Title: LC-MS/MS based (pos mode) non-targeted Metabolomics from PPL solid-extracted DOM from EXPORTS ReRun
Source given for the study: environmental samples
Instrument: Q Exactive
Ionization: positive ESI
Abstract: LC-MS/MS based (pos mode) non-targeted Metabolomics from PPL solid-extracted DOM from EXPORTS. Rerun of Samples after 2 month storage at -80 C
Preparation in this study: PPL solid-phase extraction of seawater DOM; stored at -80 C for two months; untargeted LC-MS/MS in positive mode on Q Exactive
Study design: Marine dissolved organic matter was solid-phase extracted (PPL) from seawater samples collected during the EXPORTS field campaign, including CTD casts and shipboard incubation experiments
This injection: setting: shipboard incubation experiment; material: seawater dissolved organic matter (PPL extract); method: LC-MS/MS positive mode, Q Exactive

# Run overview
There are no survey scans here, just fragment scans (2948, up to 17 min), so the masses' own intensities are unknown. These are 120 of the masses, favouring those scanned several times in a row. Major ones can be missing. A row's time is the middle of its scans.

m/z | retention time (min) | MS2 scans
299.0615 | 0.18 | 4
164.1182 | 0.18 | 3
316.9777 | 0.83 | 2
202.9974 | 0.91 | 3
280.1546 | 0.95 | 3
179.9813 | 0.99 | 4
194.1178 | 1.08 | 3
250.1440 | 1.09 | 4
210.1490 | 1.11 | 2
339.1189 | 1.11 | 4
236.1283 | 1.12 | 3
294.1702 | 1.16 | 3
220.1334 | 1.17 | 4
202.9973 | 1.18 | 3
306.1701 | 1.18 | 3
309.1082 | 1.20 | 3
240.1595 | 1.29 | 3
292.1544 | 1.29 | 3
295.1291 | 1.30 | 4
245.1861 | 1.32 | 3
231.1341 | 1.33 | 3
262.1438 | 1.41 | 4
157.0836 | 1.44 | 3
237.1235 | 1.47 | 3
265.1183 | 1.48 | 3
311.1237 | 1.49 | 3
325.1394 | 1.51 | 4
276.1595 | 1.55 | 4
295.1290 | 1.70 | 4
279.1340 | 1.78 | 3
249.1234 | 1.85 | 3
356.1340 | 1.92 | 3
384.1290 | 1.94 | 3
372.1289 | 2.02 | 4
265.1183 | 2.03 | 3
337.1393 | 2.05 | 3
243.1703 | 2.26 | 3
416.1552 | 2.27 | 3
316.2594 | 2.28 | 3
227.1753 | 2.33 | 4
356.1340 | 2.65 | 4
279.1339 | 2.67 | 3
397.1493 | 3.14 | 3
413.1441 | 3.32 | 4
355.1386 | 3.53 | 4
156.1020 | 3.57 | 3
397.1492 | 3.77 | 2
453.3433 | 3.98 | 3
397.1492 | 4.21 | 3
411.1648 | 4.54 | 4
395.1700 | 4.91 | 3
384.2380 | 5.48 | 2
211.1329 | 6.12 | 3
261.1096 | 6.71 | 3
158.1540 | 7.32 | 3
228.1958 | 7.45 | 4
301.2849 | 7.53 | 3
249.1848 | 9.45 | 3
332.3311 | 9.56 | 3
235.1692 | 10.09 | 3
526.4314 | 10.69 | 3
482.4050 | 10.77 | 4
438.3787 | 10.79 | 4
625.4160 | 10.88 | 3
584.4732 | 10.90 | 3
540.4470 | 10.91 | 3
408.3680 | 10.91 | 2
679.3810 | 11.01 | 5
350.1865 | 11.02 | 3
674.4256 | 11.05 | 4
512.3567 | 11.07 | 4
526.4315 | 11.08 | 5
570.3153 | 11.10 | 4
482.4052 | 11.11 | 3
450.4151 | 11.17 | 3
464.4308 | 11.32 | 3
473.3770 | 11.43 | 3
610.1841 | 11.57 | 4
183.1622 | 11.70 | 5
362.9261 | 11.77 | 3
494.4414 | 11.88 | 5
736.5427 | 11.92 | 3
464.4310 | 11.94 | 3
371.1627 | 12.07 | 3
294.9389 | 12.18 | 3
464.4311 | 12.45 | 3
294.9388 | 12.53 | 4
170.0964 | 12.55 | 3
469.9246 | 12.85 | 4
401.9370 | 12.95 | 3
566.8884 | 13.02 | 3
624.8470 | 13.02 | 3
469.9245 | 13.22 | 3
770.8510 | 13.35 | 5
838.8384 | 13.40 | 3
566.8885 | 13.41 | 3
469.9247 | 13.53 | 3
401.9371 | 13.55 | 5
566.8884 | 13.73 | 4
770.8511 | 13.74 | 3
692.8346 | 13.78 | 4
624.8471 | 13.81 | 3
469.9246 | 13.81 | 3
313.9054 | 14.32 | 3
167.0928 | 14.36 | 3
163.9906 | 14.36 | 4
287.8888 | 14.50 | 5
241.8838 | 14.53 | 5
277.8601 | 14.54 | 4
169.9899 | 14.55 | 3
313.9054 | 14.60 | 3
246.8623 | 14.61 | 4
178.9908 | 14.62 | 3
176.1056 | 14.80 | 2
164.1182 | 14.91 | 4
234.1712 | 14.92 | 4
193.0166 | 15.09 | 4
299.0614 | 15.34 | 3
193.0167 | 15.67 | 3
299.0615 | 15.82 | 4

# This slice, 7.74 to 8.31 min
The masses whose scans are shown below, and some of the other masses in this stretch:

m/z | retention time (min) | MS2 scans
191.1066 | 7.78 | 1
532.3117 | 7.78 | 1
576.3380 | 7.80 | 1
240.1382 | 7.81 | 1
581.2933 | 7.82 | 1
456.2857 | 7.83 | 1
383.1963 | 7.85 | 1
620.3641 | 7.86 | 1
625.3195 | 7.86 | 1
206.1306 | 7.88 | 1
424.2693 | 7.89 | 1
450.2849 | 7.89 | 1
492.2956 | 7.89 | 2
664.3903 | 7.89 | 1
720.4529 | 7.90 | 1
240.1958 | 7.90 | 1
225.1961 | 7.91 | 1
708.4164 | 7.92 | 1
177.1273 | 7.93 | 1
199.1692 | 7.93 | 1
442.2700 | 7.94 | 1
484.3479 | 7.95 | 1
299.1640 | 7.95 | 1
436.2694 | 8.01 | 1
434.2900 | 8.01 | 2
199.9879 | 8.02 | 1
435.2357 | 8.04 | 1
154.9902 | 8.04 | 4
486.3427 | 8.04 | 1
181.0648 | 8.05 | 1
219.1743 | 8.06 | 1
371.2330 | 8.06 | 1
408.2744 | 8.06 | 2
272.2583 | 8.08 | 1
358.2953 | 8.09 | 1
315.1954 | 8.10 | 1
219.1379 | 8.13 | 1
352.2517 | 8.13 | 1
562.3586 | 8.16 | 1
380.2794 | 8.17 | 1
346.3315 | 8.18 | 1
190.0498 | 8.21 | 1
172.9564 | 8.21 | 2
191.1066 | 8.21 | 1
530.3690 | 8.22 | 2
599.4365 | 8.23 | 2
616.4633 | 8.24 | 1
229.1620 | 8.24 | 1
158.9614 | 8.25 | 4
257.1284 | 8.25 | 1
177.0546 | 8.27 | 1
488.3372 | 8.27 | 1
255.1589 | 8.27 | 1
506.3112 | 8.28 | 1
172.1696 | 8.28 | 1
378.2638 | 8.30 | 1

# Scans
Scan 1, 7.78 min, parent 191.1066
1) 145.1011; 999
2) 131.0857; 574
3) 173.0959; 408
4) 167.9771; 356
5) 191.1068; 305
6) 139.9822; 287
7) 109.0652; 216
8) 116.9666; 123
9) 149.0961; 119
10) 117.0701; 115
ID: The ion is C12H15O2+.
Ranked candidates for C12H14O2 [M+H]+: Ligustilide, CCCC=C1OC(=O)C2=C1CCC=C2 0.14; other 0.86
Assigned peaks: 191.1068 C12H15O2+ precursor; 173.0959 C12H13O+; 149.0961 C10H13O+; 145.1011 C11H13+; 131.0857 C10H11+; 117.0701 C9H9+; 109.0652 C7H9O+

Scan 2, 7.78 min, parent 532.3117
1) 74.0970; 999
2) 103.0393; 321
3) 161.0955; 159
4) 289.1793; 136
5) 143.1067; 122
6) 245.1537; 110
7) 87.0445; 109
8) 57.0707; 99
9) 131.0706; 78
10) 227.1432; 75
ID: Best ion formula, uncertain: C26H46NO10+.
Assigned peaks: 245.1537 C16H21O2+; 227.1432 C16H19O+; 143.1067 C8H15O2+; 131.0706 C6H11O3+; 103.0393 C4H7O3+; 87.0445 C4H7O2+; 57.0707 C4H9+

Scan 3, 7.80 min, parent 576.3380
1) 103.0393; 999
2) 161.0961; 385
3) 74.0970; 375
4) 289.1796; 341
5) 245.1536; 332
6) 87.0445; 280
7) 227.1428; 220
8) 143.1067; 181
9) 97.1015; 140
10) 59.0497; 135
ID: The ion is C28H50NO11+.
Assigned peaks: 245.1536 C16H21O2+; 227.1428 C16H19O+; 161.0961 C11H13O+; 143.1067 C8H15O2+; 103.0393 C4H7O3+; 97.1015 C7H13+; 87.0445 C4H7O2+; 59.0497 C3H7O+

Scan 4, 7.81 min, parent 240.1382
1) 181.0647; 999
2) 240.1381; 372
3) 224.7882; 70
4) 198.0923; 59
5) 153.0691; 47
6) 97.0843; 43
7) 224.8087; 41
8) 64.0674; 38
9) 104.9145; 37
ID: The ion is C16H18NO+. A better scan would help confirm this.
Assigned peaks: 240.1381 C16H18NO+ precursor; 198.0923 C13H12NO+; 181.0647 C13H9O+

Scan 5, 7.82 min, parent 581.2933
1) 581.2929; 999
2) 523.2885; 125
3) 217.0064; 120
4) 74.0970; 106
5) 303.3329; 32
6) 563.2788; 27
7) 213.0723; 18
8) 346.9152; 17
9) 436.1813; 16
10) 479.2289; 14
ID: The ion is C28H46NaO11+. This ion alone may not settle the call.

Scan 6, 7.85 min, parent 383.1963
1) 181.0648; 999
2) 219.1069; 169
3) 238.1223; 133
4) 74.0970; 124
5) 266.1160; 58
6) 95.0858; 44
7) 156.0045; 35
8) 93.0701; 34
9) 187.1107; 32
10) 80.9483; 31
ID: C22H27N2O4+; most likely C22H26N2O4 as [M+H]+. No structure assigned.
Assigned peaks: 181.0648 C13H9O+; 95.0858 C7H11+; 74.0970 C4H12N+

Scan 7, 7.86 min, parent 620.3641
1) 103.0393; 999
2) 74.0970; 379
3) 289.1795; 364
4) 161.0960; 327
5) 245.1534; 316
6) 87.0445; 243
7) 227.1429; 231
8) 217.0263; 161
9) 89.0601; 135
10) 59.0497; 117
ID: The ion is C30H54NO12+.
Assigned peaks: 245.1534 C16H21O2+; 227.1429 C16H19O+; 161.0960 C11H13O+; 103.0393 C4H7O3+; 89.0601 C4H9O2+; 87.0445 C4H7O2+; 59.0497 C3H7O+

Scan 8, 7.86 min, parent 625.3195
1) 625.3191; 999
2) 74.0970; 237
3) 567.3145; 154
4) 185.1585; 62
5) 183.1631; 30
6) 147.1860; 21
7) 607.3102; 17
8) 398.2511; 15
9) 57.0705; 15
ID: The ion is C30H50NaO12+. This ion alone may not settle the call.

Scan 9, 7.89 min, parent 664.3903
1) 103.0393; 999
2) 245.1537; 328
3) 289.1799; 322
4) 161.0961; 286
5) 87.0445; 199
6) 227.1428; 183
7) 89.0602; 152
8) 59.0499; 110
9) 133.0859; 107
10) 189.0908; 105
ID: C32H58NO13+; most likely C32H54O13 as [M+NH4]+. No structure assigned.
Assigned peaks: 289.1799 C18H25O3+; 245.1537 C16H21O2+; 227.1428 C16H19O+; 189.0908 C12H13O2+; 161.0961 C11H13O+; 133.0859 C6H13O3+; 103.0393 C4H7O3+; 89.0602 C4H9O2+; 87.0445 C4H7O2+; 59.0499 C3H7O+

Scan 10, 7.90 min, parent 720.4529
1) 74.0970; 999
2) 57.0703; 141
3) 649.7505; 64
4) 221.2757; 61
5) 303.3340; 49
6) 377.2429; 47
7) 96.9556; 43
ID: Small ions: 74.0970 C4H12N+, 57.0703 C4H9+. Candidate ion formulas, none certain: C36H66NO13+ 0.42. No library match.

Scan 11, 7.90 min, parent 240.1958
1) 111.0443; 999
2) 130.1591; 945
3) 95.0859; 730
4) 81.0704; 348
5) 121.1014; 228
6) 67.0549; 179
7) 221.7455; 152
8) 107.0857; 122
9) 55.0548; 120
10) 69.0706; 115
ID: The ion is C14H26NO2+.
Assigned peaks: 121.1014 C9H13+; 111.0443 C6H7O2+; 107.0857 C8H11+; 95.0859 C7H11+; 81.0704 C6H9+; 69.0706 C5H9+; 67.0549 C5H7+; 55.0548 C4H7+

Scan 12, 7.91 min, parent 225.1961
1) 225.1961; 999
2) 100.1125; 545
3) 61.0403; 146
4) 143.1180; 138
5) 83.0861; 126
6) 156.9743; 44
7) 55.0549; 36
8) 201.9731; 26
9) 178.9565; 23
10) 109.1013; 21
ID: C13H24N2O, seen as [M+H]+; assigned to Dicyclohexylurea, O=C(NC1CCCCC1)NC1CCCCC1.
Ranked candidates for C13H24N2O [M+H]+: Dicyclohexylurea, O=C(NC1CCCCC1)NC1CCCCC1 0.96; other 0.04
Assigned peaks: 225.1961 C13H25N2O+ precursor; 143.1180 C7H15N2O+ (piece *NC(=O)NC1CCCCC1); 100.1125 C6H14N+ (piece *NC1CCCCC1); 83.0861 C6H11+ (piece *C1CCCCC1); 55.0549 C4H7+

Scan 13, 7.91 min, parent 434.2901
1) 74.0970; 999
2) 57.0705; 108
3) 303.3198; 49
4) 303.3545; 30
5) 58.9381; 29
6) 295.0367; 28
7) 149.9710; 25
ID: Candidate ion formulas, none certain: C25H40NO5+ 0.73. Under C25H40NO5+: fragment formulas: 74.0970 C4H12N+, 57.0705 C4H9+. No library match.

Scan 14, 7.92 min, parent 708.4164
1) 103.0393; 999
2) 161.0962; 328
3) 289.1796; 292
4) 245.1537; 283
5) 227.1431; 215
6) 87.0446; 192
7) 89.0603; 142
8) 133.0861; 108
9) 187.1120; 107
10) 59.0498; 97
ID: Small ions: 161.0962 C11H13O+, 133.0861 C6H13O3+, 103.0393 C4H7O3+, 89.0603 C4H9O2+, 87.0446 C4H7O2+. No formula scored well. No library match.

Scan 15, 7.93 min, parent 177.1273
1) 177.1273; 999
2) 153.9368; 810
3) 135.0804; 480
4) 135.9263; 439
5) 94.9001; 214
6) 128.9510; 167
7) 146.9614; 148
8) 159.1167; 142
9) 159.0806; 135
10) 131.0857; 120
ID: C12H17O+; most likely C12H16O as [M+H]+. No structure assigned. Much of the strong signal is not assigned to this ion.

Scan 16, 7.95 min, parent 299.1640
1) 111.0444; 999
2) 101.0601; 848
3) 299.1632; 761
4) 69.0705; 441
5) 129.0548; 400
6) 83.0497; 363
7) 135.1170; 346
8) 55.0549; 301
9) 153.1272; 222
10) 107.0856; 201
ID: The ion is C19H23O3+.
Assigned peaks: 299.1632 C19H23O3+ precursor; 153.1272 C10H17O+; 135.1170 C10H15+; 129.0548 C6H9O3+; 111.0444 C6H7O2+; 107.0856 C8H11+; 101.0601 C5H9O2+; 83.0497 C5H7O+; 69.0705 C5H9+; 55.0549 C4H7+

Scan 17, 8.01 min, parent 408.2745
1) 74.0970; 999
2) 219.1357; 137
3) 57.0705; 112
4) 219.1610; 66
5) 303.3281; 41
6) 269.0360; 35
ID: Best ion formula, uncertain: C23H38NO5+. A better scan would help confirm this.
Assigned peaks: 74.0970 C4H12N+; 57.0705 C4H9+

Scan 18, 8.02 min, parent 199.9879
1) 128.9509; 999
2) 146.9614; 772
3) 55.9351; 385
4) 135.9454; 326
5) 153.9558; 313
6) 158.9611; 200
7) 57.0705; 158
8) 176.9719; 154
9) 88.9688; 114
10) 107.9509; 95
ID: Reads as inorganic or metal-containing ion.

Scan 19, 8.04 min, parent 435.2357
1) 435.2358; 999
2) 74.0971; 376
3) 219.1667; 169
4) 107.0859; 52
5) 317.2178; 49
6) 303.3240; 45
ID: Small ions: 107.0859 C8H11+, 74.0971 C4H12N+. No formula scored well. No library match.

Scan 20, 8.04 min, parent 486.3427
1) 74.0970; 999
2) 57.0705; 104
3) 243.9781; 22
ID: Small ions: 74.0970 C4H12N+. Candidate ion formulas, none certain: C26H48NO7+ 0.42. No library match.

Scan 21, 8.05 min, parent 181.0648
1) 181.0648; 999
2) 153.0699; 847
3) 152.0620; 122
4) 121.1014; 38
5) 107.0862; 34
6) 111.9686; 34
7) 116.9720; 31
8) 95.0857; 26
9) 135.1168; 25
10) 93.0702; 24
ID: The ion is C13H9O+. A better scan would help confirm this.
Ranked candidates: Fluorenone, O=C1c2ccccc2-c2ccccc21 as [M+H]+ 0.22; 2-phenylbenzoic acid, O=C(O)c1ccccc1-c1ccccc1 as [M+H-H2O]+ 0.03; other 0.75
Assigned peaks: 181.0648 C13H9O+ precursor; 153.0699 C12H9+; 152.0620 C12H8+•

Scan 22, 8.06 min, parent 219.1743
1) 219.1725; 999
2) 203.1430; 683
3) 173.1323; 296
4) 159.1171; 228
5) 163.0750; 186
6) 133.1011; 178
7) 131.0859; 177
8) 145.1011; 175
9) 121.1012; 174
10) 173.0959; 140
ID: C15H23O+; most likely C15H22O as [M+H]+. No structure assigned.
Assigned peaks: 219.1725 C15H23O+ precursor; 203.1430 C14H19O+; 173.1323 C13H17+; 159.1171 C12H15+; 145.1011 C11H13+; 133.1011 C10H13+; 131.0859 C10H11+; 121.1012 C9H13+

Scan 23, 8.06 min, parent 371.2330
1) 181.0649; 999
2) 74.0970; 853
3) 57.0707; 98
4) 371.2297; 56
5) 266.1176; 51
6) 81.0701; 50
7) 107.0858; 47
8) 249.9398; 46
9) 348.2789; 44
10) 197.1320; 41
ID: Best ion formula, uncertain: C22H31N2O3+.
Assigned peaks: 371.2297 C22H31N2O3+ precursor; 181.0649 C13H9O+; 107.0858 C8H11+; 81.0701 C6H9+; 74.0970 C4H12N+; 57.0707 C4H9+

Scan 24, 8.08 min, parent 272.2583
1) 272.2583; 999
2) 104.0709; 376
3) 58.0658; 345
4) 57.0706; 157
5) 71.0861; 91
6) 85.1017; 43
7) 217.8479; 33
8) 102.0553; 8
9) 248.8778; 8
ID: [M+H]+ of C16H33NO2; probably 2-(Dodecyldimethylammonio)acetate, CCCCCCCCCCCC[N+](C)(C)CC(=O)[O-] or a near isomer. Class: Carboxylic acids and derivatives.
Assigned peaks: 272.2583 C16H34NO2+ precursor; 104.0709 C4H10NO2+; 85.1017 C6H13+; 71.0861 C5H11+; 58.0658 C3H8N+; 57.0706 C4H9+

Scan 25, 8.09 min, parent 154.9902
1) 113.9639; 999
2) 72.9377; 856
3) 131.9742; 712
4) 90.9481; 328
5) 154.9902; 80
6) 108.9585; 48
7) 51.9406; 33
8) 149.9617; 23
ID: Reads as inorganic or metal-containing ion.

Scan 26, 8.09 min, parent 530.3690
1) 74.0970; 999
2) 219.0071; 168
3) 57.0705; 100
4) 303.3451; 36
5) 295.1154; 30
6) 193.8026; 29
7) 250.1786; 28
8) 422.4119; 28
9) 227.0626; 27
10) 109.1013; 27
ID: Best ion formula, uncertain: C28H52NO8+. This ion alone may not settle the call.
Assigned peaks: 74.0970 C4H12N+; 57.0705 C4H9+

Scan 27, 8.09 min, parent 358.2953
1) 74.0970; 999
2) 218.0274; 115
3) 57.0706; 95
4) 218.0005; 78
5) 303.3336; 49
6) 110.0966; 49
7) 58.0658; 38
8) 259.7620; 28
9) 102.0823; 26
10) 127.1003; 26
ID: Best ion formula, uncertain: C20H40NO4+.
Assigned peaks: 110.0966 C7H12N+; 74.0970 C4H12N+; 57.0706 C4H9+

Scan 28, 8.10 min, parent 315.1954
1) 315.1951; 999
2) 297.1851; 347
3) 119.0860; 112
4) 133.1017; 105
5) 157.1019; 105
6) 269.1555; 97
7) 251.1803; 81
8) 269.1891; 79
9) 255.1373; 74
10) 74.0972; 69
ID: The ion is C20H27O3+.
Assigned peaks: 315.1951 C20H27O3+ precursor; 297.1851 C20H25O2+; 251.1803 C19H23+; 157.1019 C12H13+; 133.1017 C10H13+; 119.0860 C9H11+

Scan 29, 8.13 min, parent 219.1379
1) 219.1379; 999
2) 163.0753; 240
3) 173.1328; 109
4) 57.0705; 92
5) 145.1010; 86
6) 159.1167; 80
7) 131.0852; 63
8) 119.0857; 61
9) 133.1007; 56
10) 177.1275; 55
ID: The ion is C14H19O2+.
Assigned peaks: 219.1379 C14H19O2+ precursor; 177.1275 C12H17O+; 173.1328 C13H17+; 163.0753 C10H11O2+; 159.1167 C12H15+; 145.1010 C11H13+; 133.1007 C10H13+; 131.0852 C10H11+; 119.0857 C9H11+; 57.0705 C4H9+

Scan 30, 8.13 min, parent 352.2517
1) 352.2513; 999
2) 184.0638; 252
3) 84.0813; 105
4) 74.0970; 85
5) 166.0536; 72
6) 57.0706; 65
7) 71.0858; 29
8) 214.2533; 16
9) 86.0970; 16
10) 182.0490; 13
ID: The ion is C17H38NO4S+.
Assigned peaks: 352.2513 C17H38NO4S+ precursor; 214.2533 C14H32N+; 184.0638 C5H14NO4S+; 182.0490 C5H12NO4S+; 166.0536 C5H12NO3S+; 86.0970 C5H12N+; 84.0813 C5H10N+; 74.0970 C4H12N+; 71.0858 C5H11+; 57.0706 C4H9+

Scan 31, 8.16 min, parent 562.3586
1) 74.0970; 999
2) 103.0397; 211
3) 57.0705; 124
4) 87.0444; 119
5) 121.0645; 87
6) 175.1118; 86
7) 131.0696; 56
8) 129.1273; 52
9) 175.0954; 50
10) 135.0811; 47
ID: Best ion formula, uncertain: C28H52NO10+.
Assigned peaks: 175.1118 C12H15O+; 135.0811 C9H11O+; 131.0696 C6H11O3+; 129.1273 C8H17O+; 121.0645 C8H9O+; 103.0397 C4H7O3+; 87.0444 C4H7O2+; 57.0705 C4H9+

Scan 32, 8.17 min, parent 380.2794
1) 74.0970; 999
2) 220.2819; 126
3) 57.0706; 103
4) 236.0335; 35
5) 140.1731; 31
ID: The ion is C22H38NO4+.
Assigned peaks: 74.0970 C4H12N+; 57.0706 C4H9+

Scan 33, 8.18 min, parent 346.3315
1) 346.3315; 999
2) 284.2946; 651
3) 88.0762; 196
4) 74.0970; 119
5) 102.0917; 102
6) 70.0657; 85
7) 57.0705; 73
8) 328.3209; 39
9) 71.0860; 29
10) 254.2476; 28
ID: [M+H]+ of C20H43NO3; a weak lead is 2-[2-(2-hydroxyethoxy)ethyl-tetradecylamino]ethanol, CCCCCCCCCCCCCCN(CCO)CCOCCO or something close to it.
Assigned peaks: 346.3315 C20H44NO3+ precursor; 284.2946 C18H38NO+; 102.0917 C5H12NO+; 88.0762 C4H10NO+; 74.0970 C4H12N+; 71.0860 C5H11+; 70.0657 C4H8N+; 57.0705 C4H9+

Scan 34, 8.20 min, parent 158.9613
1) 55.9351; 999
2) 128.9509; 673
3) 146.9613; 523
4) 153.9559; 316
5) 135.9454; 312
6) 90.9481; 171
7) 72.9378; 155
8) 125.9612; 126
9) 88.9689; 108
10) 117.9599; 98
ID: Reads as salt cluster ion.

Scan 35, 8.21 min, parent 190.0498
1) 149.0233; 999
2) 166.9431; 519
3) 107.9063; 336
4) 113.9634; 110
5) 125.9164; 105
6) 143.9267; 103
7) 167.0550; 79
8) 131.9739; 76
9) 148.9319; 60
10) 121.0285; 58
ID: Best ion formula, uncertain: C10H8NO3+. Much of the strong signal is not assigned to this ion.

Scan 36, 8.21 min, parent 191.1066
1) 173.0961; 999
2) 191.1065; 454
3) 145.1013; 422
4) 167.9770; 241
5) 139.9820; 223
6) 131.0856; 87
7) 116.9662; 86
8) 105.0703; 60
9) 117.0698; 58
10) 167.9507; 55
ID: The ion is C12H15O2+.
Ranked candidates for C12H14O2 [M+H]+: Ligustilide, CCCC=C1OC(=O)C2=C1CCC=C2 0.14; other 0.86
Assigned peaks: 191.1065 C12H15O2+ precursor; 173.0961 C12H13O+; 145.1013 C11H13+; 131.0856 C10H11+; 117.0698 C9H9+; 105.0703 C8H9+

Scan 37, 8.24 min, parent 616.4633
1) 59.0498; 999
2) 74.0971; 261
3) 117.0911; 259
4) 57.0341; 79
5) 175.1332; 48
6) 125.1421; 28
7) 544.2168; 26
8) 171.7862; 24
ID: The ion is C30H66NO11+.
Assigned peaks: 175.1332 C9H19O3+; 117.0911 C6H13O2+; 59.0498 C3H7O+; 57.0341 C3H5O+

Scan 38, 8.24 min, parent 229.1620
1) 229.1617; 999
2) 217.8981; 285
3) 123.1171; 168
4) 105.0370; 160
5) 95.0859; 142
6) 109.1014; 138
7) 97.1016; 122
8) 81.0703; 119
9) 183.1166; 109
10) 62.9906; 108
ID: Best ion formula, uncertain: C13H25OS+.
Assigned peaks: 229.1617 C13H25OS+ precursor; 123.1171 C9H15+; 109.1014 C8H13+; 105.0370 C4H9OS+; 97.1016 C7H13+; 95.0859 C7H11+; 81.0703 C6H9+; 62.9906 CH3OS+

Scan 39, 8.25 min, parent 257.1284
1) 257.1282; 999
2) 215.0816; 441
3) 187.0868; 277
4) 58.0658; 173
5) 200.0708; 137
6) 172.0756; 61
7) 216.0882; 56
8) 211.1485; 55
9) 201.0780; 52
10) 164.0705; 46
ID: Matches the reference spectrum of IPPD-Q. Formula C15H16N2O2, ion [M+H]+, structure CC(C)NC1=CC(=O)C(Nc2ccccc2)=CC1=O.
Assigned peaks: 257.1282 C15H17N2O2+ precursor; 215.0816 C12H11N2O2+; 201.0780 C12H11NO2+•; 200.0708 C12H10NO2+ (piece *C1=CC(=O)C(Nc2ccccc2)=CC1=O); 187.0868 C11H11N2O+; 172.0756 C11H10NO+; 164.0705 C9H10NO2+ (piece *C1=CC(=O)C(NC(C)C)=CC1=O); 58.0658 C3H8N+

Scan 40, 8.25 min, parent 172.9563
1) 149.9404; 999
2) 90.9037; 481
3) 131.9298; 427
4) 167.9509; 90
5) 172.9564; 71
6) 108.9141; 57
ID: Reads as inorganic or metal-containing ion.

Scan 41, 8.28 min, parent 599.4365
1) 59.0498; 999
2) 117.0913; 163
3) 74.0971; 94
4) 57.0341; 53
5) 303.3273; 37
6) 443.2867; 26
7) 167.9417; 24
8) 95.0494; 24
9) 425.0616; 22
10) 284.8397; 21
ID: [M+H]+ of C30H62O11; probably PPG (10), CC(O)COC(C)COC(C)COC(C)COC(C)COC(C)COC(C)COC(C)COC(C)COC(C)CO or a near isomer.
Ranked candidates for C30H62O11 [M+H]+: PPG (10), CC(O)COC(C)COC(C)COC(C)COC(C)COC(C)COC(C)COC(C)COC(C)COC(C)CO 0.45; CC(O)COC(C)COC(C)COC(C)COC(C)COCC(C)OCC(C)OCC(C)OCC(C)OCC(C)O 0.11; other 0.44
Assigned peaks: 117.0913 C6H13O2+; 59.0498 C3H7O+; 57.0341 C3H5O+

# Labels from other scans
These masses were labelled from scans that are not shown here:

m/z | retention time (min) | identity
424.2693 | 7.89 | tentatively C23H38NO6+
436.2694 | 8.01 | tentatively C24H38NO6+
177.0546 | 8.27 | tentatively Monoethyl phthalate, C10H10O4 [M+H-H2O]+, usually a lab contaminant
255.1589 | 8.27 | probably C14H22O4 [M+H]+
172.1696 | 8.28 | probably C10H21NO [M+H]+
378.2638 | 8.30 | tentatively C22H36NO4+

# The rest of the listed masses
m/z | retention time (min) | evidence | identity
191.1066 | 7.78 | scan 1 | C12H15O2+
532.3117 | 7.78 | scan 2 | tentatively C26H46NO10+, in a PEG-type series, so probably a contaminant
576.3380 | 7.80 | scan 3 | C28H50NO11+, in a PEG-type series, so probably a contaminant
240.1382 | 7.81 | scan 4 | probably C16H18NO+
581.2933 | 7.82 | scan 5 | probably C28H46NaO11+
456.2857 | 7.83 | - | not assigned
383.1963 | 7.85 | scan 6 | probably C22H26N2O4 [M+H]+
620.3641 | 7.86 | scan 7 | C30H54NO12+, in a PEG-type series, so probably a contaminant
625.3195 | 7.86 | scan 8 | probably C30H50NaO12+
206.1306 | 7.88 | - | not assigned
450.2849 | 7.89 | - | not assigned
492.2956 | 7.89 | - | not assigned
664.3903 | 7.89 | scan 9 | probably C32H54O13 [M+NH4]+, in a PEG-type series, so probably a contaminant
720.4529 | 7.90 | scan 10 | not assigned
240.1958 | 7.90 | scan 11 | C14H26NO2+
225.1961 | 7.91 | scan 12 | Dicyclohexylurea, C13H24N2O [M+H]+, usually a lab contaminant
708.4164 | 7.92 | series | probably a PEG-type polymer or detergent, one of a series 44.026 Da apart in neutral mass
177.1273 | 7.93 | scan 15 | probably C12H16O [M+H]+ (the spectrum may be mixed)
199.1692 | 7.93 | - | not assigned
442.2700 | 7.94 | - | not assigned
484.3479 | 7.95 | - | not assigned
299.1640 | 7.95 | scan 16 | C19H23O3+
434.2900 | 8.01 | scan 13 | not assigned
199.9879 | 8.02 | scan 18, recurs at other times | probably an inorganic or metal-containing ion (perhaps background, or a peak's tail)
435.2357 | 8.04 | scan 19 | not assigned
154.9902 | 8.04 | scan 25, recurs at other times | probably an inorganic or metal-containing ion (perhaps background, or a peak's tail)
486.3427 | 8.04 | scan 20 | not assigned
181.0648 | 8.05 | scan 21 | probably C13H9O+
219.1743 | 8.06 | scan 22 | probably C15H22O [M+H]+
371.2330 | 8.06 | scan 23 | tentatively C22H31N2O3+
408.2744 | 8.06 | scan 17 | tentatively C23H38NO5+
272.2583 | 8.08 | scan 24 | likely 2-(Dodecyldimethylammonio)acetate or an isomer, C16H33NO2 [M+H]+, usually a lab contaminant
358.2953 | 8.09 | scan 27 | tentatively C20H40NO4+
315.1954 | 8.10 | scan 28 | C20H27O3+
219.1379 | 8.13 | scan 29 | C14H19O2+
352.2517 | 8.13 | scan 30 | C17H38NO4S+
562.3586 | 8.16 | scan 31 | tentatively C28H52NO10+
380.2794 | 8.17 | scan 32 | C22H38NO4+
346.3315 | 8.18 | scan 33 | tentatively 2-[2-(2-hydroxyethoxy)ethyl-tetradecylamino]ethanol or an isomer, C20H43NO3 [M+H]+, usually a lab contaminant
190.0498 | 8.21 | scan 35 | tentatively C10H8NO3+ (the spectrum may be mixed)
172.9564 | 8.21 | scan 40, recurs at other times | probably an inorganic or metal-containing ion (perhaps background, or a peak's tail)
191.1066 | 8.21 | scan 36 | C12H15O2+
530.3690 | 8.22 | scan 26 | tentatively C28H52NO8+
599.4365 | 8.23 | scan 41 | likely PPG (10) or an isomer, C30H62O11 [M+H]+, usually a lab contaminant
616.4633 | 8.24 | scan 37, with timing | probably [M+NH4]+ of the molecule that gives 599.4365 (likely PPG (10) or an isomer), usually a lab contaminant
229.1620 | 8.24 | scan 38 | tentatively C13H25OS+
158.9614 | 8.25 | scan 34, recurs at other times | probably a salt cluster ion (perhaps background, or a peak's tail)
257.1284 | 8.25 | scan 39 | putatively IPPD-Q, C15H16N2O2 [M+H]+, usually a lab contaminant
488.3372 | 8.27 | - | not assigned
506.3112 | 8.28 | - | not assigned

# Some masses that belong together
- At 8.23 min, 2 masses probably come from one molecule, likely PPG (10) or an isomer (C30H62O11), usually a lab contaminant: 599.4365 [M+H]+ and 616.4633 [M+NH4]+.